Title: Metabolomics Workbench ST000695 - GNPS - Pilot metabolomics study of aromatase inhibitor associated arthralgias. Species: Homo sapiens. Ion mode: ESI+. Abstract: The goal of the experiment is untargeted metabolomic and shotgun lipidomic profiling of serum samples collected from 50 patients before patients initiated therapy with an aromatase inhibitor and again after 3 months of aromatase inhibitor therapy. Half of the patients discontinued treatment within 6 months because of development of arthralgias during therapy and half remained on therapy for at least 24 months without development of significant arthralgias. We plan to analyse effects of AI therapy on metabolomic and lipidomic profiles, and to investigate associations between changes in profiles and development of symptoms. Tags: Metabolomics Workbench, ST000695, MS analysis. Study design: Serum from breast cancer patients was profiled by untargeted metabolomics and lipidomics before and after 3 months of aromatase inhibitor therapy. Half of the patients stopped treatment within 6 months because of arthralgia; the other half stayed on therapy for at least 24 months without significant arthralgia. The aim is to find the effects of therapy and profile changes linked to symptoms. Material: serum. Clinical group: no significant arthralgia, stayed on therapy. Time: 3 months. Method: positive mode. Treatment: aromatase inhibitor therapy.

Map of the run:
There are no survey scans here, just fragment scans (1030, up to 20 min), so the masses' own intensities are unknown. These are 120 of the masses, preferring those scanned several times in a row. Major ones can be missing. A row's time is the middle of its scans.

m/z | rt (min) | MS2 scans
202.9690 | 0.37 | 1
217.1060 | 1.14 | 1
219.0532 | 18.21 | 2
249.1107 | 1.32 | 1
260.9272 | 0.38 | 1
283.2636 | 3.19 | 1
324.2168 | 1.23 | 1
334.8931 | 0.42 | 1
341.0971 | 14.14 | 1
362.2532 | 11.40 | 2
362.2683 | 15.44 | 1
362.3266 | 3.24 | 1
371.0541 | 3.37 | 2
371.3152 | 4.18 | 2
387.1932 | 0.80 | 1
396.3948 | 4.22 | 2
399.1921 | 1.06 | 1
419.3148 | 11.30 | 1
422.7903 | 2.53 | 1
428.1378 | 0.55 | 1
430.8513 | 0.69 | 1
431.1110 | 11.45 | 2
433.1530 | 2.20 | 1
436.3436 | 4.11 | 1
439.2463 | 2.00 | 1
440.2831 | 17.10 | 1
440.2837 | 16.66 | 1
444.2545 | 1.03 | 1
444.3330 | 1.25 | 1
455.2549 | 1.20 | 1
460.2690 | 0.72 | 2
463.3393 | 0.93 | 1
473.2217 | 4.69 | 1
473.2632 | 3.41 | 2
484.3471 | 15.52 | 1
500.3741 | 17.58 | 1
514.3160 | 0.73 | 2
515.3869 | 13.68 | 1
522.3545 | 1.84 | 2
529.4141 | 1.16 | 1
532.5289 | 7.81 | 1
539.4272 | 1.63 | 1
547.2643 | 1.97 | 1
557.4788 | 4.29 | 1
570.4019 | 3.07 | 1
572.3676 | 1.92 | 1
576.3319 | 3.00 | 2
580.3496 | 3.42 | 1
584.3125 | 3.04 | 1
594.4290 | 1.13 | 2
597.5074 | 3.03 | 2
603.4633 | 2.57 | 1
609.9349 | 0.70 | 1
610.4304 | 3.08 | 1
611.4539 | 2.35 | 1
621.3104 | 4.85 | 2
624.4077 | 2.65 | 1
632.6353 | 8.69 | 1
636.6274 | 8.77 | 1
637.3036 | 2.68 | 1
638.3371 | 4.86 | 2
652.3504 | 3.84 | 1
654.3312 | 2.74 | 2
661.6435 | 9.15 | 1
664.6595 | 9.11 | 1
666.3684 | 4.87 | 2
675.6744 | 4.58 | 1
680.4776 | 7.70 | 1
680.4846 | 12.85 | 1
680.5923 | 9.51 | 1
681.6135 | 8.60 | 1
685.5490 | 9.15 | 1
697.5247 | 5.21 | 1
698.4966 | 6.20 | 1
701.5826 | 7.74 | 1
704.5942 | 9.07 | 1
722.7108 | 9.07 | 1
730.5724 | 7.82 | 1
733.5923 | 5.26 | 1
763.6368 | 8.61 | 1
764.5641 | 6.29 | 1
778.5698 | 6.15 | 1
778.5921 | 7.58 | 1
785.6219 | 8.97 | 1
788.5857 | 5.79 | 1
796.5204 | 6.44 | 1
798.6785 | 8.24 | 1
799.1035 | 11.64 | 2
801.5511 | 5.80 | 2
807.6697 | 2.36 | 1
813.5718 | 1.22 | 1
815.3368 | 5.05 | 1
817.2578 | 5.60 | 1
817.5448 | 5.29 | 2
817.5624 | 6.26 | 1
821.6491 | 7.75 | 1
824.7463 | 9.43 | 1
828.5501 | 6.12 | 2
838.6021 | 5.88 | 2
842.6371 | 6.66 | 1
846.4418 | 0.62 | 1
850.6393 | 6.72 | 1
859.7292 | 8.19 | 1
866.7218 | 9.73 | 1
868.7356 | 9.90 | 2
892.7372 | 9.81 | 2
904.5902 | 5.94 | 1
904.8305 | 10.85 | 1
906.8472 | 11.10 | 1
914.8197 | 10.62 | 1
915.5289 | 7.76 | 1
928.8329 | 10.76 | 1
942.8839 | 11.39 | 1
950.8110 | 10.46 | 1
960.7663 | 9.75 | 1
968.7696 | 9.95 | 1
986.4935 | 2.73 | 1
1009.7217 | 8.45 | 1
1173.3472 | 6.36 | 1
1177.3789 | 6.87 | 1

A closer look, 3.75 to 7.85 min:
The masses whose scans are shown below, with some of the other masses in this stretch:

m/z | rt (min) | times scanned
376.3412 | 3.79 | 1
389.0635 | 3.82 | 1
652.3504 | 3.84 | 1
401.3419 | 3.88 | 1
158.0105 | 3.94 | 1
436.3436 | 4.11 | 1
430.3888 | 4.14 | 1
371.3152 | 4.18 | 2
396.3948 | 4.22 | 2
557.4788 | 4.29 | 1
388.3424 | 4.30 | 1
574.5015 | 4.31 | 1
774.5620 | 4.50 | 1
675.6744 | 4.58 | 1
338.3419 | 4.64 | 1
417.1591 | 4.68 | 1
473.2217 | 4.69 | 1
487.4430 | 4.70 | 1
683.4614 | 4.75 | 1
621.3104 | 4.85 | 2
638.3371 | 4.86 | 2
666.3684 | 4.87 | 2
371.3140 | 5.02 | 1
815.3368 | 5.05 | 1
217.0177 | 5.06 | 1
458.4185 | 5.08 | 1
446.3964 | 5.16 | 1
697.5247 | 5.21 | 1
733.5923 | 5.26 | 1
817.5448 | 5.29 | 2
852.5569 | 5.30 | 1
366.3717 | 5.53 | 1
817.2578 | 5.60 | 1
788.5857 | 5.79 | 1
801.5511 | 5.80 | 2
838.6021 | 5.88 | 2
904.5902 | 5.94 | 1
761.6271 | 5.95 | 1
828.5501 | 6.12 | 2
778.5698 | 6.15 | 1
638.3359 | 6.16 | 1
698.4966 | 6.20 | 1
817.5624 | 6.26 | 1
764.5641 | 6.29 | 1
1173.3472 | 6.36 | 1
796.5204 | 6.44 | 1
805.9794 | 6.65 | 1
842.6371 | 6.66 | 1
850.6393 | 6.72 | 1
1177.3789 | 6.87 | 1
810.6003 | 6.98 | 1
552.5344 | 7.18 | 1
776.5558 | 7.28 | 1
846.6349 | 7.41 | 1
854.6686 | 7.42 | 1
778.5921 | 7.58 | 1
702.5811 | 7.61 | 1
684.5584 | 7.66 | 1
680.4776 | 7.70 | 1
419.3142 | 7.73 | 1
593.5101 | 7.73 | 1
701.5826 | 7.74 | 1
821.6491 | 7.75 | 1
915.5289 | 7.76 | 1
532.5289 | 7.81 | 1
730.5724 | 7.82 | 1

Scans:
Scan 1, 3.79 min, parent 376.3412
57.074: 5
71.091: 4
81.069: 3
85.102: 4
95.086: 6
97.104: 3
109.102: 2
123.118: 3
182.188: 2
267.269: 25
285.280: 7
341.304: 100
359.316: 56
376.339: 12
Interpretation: Likely formula C21H42O4 ([M+NH4]+, ion C21H46NO4+). Estimated probability 1.00.
Fragment ions:
- m/z 376.339 C21H46NO4+ (precursor)
- m/z 359.316 C21H43O4+
- m/z 341.304 C21H41O3+
- m/z 285.280 C18H37O2+
- m/z 267.269 C18H35O+
- m/z 95.086 C7H11+

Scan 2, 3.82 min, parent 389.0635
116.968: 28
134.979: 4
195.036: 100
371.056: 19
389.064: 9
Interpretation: The ion at 195.036 would be the monomer if this is a proton-bound dimer. Mass differences fit H2O to 371.056. Formula: undetermined. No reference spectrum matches.

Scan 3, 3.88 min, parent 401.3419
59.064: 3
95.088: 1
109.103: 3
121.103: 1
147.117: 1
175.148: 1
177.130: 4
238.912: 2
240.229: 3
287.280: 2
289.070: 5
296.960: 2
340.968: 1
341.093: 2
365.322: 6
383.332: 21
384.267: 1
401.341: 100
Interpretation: Likely formula C27H44O2 ([M+H]+, ion C27H45O2+). Estimated probability 0.90. Class: Steroids and steroid derivatives.
Ranked candidates for C27H44O2 [M+H]+:
- alfacalcidol, C=C1C(=CC=C2CCCC3(C)C2CCC3C(C)CCCC(C)C)CC(O)CC1O, p=0.27
- cholesta-5,7-dien-3beta,25-diol, CC(CCCC(C)(C)O)C1CCC2C3=CC=C4CC(O)CCC4(C)C3CCC21C, p=0.07
- 3beta-hydroxy-5-cholesten-26-al, CC(C=O)CCCC(C)C1CCC2C3CC=C4CC(O)CCC4(C)C3CCC12C, p=0.06
- 7-alpha-hydroxy-4-cholesten-3-one, CC(C)CCCC(C)C1CCC2C3C(O)CC4=CC(=O)CCC4(C)C3CCC12C, p=0.04
- other, p=0.56
Fragment ions:
- m/z 401.341 C27H45O2+ (precursor)
- m/z 383.332 C27H43O+
- m/z 365.322 C27H41+
- m/z 175.148 C13H19+
- m/z 147.117 C11H15+

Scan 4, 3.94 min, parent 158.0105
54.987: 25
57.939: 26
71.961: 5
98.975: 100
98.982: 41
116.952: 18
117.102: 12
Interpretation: Reads as inorganic or metal-containing ion. This scan alone may not settle the call. Estimated probability 0.55.

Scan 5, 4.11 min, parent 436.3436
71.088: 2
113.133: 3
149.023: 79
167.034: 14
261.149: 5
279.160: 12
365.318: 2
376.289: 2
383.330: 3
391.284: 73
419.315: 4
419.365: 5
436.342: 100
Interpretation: Likely formula C26H42O4 ([M+NH4]+, ion C26H46NO4+). Estimated probability 0.94. Class: Benzene and substituted derivatives.
Fragment ions:
- m/z 436.342 C26H46NO4+ (precursor)
- m/z 419.315 C26H43O4+
- m/z 391.284 C24H39O4+
- m/z 279.160 C16H23O4+
- m/z 167.034 C8H7O4+
- m/z 149.023 C8H5O3+

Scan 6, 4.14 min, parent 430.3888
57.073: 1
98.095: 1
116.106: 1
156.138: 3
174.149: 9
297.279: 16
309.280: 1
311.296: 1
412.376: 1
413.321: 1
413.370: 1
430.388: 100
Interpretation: Likely formula C25H51NO4 ([M+H]+, ion C25H52NO4+). Estimated probability 0.97.
Ranked candidates for C25H51NO4 [M+H]+:
- CCCCCCCCCCCCCCCC(=O)OC(C)CN(CC(C)O)CC(C)O (in silico), p=0.17
- other, p=0.83
Fragment ions:
- m/z 430.388 C25H52NO4+ (precursor)
- m/z 311.296 C20H39O2+
- m/z 297.279 C19H37O2+
- m/z 174.149 C9H20NO2+
- m/z 156.138 C9H18NO+

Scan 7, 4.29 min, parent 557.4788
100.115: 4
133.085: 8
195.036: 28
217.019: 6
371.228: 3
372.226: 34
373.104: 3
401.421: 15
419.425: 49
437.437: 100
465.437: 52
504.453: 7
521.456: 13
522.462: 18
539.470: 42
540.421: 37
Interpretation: Best ion formula, uncertain: C33H65O6+. Another ion of the same compound would help confirm this. Estimated probability 0.61.
Fragment ions:
- m/z 539.470 C33H63O5+
- m/z 521.456 C33H61O4+
- m/z 437.437 C29H57O2+
- m/z 419.425 C29H55O+

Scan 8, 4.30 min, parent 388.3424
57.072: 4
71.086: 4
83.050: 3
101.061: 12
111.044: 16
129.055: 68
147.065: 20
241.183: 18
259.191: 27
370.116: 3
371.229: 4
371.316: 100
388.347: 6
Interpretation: The ion is C22H46NO4+. Estimated probability 1.00.
Fragment ions:
- m/z 388.347 C22H46NO4+ (precursor)
- m/z 371.316 C22H43O4+
- m/z 259.191 C14H27O4+
- m/z 147.065 C6H11O4+
- m/z 129.055 C6H9O3+
- m/z 111.044 C6H7O2+
- m/z 101.061 C5H9O2+

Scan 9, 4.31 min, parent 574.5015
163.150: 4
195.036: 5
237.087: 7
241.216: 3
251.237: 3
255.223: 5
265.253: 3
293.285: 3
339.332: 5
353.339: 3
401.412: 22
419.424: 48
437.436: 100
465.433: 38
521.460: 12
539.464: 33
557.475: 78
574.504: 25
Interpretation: Likely formula C33H64O6 ([M+NH4]+, ion C33H68NO6+). Estimated probability 0.83.
Fragment ions:
- m/z 574.504 C33H68NO6+ (precursor)
- m/z 557.475 C33H65O6+
- m/z 539.464 C33H63O5+
- m/z 521.460 C33H61O4+
- m/z 465.433 C30H57O3+
- m/z 437.436 C29H57O2+

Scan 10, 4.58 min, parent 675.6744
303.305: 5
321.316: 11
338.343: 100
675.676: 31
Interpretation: The ion is C44H87N2O2+. Estimated probability 0.98. Class: Fatty Acyls.
Fragment ions:
- m/z 675.676 C44H87N2O2+ (precursor)
- m/z 338.343 C22H44NO+
- m/z 321.316 C22H41O+
- m/z 303.305 C22H39+

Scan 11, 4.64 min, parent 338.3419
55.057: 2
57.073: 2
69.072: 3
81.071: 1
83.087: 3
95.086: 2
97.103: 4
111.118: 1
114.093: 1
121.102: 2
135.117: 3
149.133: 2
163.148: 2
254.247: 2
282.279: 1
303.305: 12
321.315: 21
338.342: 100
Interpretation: The ion is C22H44NO+. Estimated probability 1.00.
Fragment ions:
- m/z 338.342 C22H44NO+ (precursor)
- m/z 321.315 C22H41O+
- m/z 303.305 C22H39+
- m/z 282.279 C18H36NO+
- m/z 254.247 C16H32NO+
- m/z 163.148 C12H19+
- m/z 149.133 C11H17+
- m/z 135.117 C10H15+
- m/z 121.102 C9H13+
- m/z 114.093 C6H12NO+
- m/z 111.118 C8H15+
- m/z 97.103 C7H13+
- m/z 95.086 C7H11+

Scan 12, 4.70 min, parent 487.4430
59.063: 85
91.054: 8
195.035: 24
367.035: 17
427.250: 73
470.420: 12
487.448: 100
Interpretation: Mass differences fit NH3 to 470.420. Fragments with one fitting formula: 91.054 C7H7+. Formula: undetermined. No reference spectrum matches.

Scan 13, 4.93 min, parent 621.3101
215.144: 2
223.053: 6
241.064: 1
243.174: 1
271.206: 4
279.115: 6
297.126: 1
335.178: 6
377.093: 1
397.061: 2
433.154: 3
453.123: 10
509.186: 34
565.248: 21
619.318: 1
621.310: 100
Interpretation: Likely formula C33H50O7P2 ([M+H]+, ion C33H51O7P2+). Estimated probability 0.94.
Fragment ions:
- m/z 621.310 C33H51O7P2+ (precursor)
- m/z 565.248 C29H43O7P2+
- m/z 509.186 C25H35O7P2+
- m/z 453.123 C21H27O7P2+
- m/z 433.154 C19H31O7P2+
- m/z 397.061 C17H19O7P2+
- m/z 279.115 C15H20O3P+
- m/z 271.206 C19H27O+
- m/z 223.053 C11H12O3P+
- m/z 215.144 C15H19O+

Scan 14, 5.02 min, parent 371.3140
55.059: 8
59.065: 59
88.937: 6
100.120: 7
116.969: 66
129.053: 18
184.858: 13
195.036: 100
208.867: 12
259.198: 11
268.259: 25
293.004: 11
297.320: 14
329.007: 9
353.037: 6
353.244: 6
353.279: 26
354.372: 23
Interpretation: Best ion formula, uncertain: C22H43O4+. The call may need more than this one scan.

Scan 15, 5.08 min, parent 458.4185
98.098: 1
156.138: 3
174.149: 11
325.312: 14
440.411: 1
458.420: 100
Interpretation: Best ion formula, uncertain: C27H56NO4+. This scan alone may not settle the call. Estimated probability 0.69.
Fragment ions:
- m/z 458.420 C27H56NO4+ (precursor)
- m/z 440.411 C27H54NO3+
- m/z 325.312 C21H41O2+
- m/z 174.149 C9H20NO2+
- m/z 156.138 C9H18NO+
- m/z 98.098 C6H12N+

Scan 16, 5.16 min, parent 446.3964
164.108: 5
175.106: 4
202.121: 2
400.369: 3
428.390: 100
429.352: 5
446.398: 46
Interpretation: Mass differences fit H2O to 428.390. Ranked ion formulas (unconfirmed): C29H52NO2+ 0.91. If right, neutral C29H51NO2, [M+H]+. Under C29H52NO2+: fragment formulas: 428.390 C29H50NO+, 164.108 C10H14NO+. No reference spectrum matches.

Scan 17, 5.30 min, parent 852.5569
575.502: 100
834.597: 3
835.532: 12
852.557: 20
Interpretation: Likely formula C43H79O13P ([M+NH4]+, ion C43H83NO13P+). Estimated probability 0.97. Class: Glycerophospholipids.
Fragment ions:
- m/z 852.557 C43H83NO13P+ (precursor)
- m/z 835.532 C43H80O13P+
- m/z 575.502 C37H67O4+

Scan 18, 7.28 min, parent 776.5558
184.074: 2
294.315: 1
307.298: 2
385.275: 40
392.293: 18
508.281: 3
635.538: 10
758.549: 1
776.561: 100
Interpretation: Tentatively the lipid PE O-40:7 (C45H78NO7P, [M+H]+). Estimated probability 0.51.
Fragment ions:
- m/z 776.561 C45H79NO7P+ (precursor)
- m/z 508.281 C27H43NO6P+
- m/z 184.074 C5H15NO4P+

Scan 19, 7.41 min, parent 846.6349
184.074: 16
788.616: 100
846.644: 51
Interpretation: Best ion formula, uncertain: C50H89NO7P+. This scan alone may not settle the call. Much of the strong signal is not assigned to this ion.

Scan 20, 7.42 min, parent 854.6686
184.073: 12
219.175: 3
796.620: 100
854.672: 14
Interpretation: Best ion formula, uncertain: C49H93NO8P+.
Fragment ions:
- m/z 854.672 C49H93NO8P+ (precursor)
- m/z 796.620 C46H87NO7P+
- m/z 184.073 C5H15NO4P+

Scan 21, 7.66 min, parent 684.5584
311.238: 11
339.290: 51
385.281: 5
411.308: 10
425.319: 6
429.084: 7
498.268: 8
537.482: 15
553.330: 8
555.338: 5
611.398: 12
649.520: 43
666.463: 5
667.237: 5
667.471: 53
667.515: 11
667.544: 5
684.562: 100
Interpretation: The ion is C43H74NO5+.

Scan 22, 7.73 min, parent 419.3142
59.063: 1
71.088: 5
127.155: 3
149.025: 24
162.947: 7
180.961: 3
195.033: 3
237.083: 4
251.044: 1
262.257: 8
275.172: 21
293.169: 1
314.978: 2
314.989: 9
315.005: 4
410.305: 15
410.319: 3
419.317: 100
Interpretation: The ion is C26H43O4+. This scan alone may not settle the call.

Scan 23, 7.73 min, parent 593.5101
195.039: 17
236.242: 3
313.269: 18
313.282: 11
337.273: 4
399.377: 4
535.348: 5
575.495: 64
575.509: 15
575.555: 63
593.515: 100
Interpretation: Best ion formula, uncertain: C37H69O5+. This scan alone may not settle the call.

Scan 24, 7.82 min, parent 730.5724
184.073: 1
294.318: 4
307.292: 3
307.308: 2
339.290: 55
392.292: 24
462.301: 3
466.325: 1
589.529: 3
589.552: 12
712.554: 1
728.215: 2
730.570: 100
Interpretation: C41H80NO7P, [M+H]+: PE O-36:2 or an isomer (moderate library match).
Fragment ions:
- m/z 730.570 C41H81NO7P+ (precursor)
- m/z 392.292 C20H43NO4P+
- m/z 339.290 C21H39O3+
- m/z 294.318 C20H40N+
- m/z 184.073 C5H15NO4P+

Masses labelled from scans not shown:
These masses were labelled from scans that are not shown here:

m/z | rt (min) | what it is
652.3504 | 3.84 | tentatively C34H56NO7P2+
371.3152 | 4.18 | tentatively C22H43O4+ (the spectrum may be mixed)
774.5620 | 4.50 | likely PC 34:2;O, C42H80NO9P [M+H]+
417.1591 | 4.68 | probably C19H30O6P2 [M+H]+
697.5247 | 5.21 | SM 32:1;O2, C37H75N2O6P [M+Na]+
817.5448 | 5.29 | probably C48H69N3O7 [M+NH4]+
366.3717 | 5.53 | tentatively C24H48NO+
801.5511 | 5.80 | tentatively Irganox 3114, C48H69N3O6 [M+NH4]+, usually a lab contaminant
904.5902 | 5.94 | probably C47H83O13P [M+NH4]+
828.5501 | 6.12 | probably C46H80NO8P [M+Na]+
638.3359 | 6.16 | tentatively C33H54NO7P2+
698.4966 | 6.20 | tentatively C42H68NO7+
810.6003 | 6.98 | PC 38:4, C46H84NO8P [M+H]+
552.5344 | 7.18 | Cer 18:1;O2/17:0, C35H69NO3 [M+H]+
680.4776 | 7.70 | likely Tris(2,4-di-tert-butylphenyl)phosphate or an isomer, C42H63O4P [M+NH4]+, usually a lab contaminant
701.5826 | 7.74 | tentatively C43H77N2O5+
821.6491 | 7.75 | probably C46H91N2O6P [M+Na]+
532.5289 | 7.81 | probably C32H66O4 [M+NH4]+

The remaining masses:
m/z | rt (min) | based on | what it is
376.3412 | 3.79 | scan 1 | probably C21H42O4 [M+NH4]+
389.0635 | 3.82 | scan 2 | unknown
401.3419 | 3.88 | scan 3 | probably C27H44O2 [M+H]+
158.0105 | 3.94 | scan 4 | probably an inorganic or metal-containing ion
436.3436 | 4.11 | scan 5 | probably C26H42O4 [M+NH4]+
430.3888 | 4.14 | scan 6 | probably C25H51NO4 [M+H]+
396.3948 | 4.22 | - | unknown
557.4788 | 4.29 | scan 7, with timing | probably [M+H]+ of the molecule that gives 574.5015 (C33H64O6)
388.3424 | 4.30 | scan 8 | C22H46NO4+
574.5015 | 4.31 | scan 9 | probably C33H64O6 [M+NH4]+
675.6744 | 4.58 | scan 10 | C44H87N2O2+
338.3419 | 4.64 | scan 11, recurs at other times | C22H44NO+ (perhaps background, or a peak's tail)
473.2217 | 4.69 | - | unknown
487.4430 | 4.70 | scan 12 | unknown
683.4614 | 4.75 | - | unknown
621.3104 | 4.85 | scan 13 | probably C33H50O7P2 [M+H]+
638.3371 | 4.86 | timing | probably [M+NH4]+ of the molecule that gives 621.3104 (C33H50O7P2)
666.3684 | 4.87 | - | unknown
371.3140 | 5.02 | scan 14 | tentatively C22H43O4+
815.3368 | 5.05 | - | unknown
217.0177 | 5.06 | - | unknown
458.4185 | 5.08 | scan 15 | tentatively C27H56NO4+
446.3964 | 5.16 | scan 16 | unknown
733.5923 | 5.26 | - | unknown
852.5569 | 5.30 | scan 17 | probably C43H79O13P [M+NH4]+
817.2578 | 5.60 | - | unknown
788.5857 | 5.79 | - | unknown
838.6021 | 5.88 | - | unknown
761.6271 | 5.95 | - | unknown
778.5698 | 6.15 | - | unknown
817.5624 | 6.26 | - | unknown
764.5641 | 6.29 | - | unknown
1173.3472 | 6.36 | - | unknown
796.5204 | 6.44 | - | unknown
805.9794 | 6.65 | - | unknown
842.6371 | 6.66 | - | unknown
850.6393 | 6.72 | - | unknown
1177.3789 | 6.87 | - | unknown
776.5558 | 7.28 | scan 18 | tentatively PE O-40:7, C45H78NO7P [M+H]+
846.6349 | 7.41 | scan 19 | tentatively C50H89NO7P+ (the spectrum may be mixed)
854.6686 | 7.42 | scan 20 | tentatively C49H93NO8P+
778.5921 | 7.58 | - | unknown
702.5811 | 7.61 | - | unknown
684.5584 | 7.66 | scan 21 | probably C43H74NO5+
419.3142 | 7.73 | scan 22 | probably C26H43O4+
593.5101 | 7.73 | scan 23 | tentatively C37H69O5+
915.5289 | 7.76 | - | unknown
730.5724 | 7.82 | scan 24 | tentatively PE O-36:2 or an isomer, C41H80NO7P [M+H]+

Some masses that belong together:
- At 4.31 min, 2 masses probably come from one molecule, C33H64O6: 574.5015 [M+NH4]+ and 557.4788 [M+H]+.
- At 4.85 min, 2 masses probably come from one molecule, C33H50O7P2: 621.3104 [M+H]+ and 638.3371 [M+NH4]+.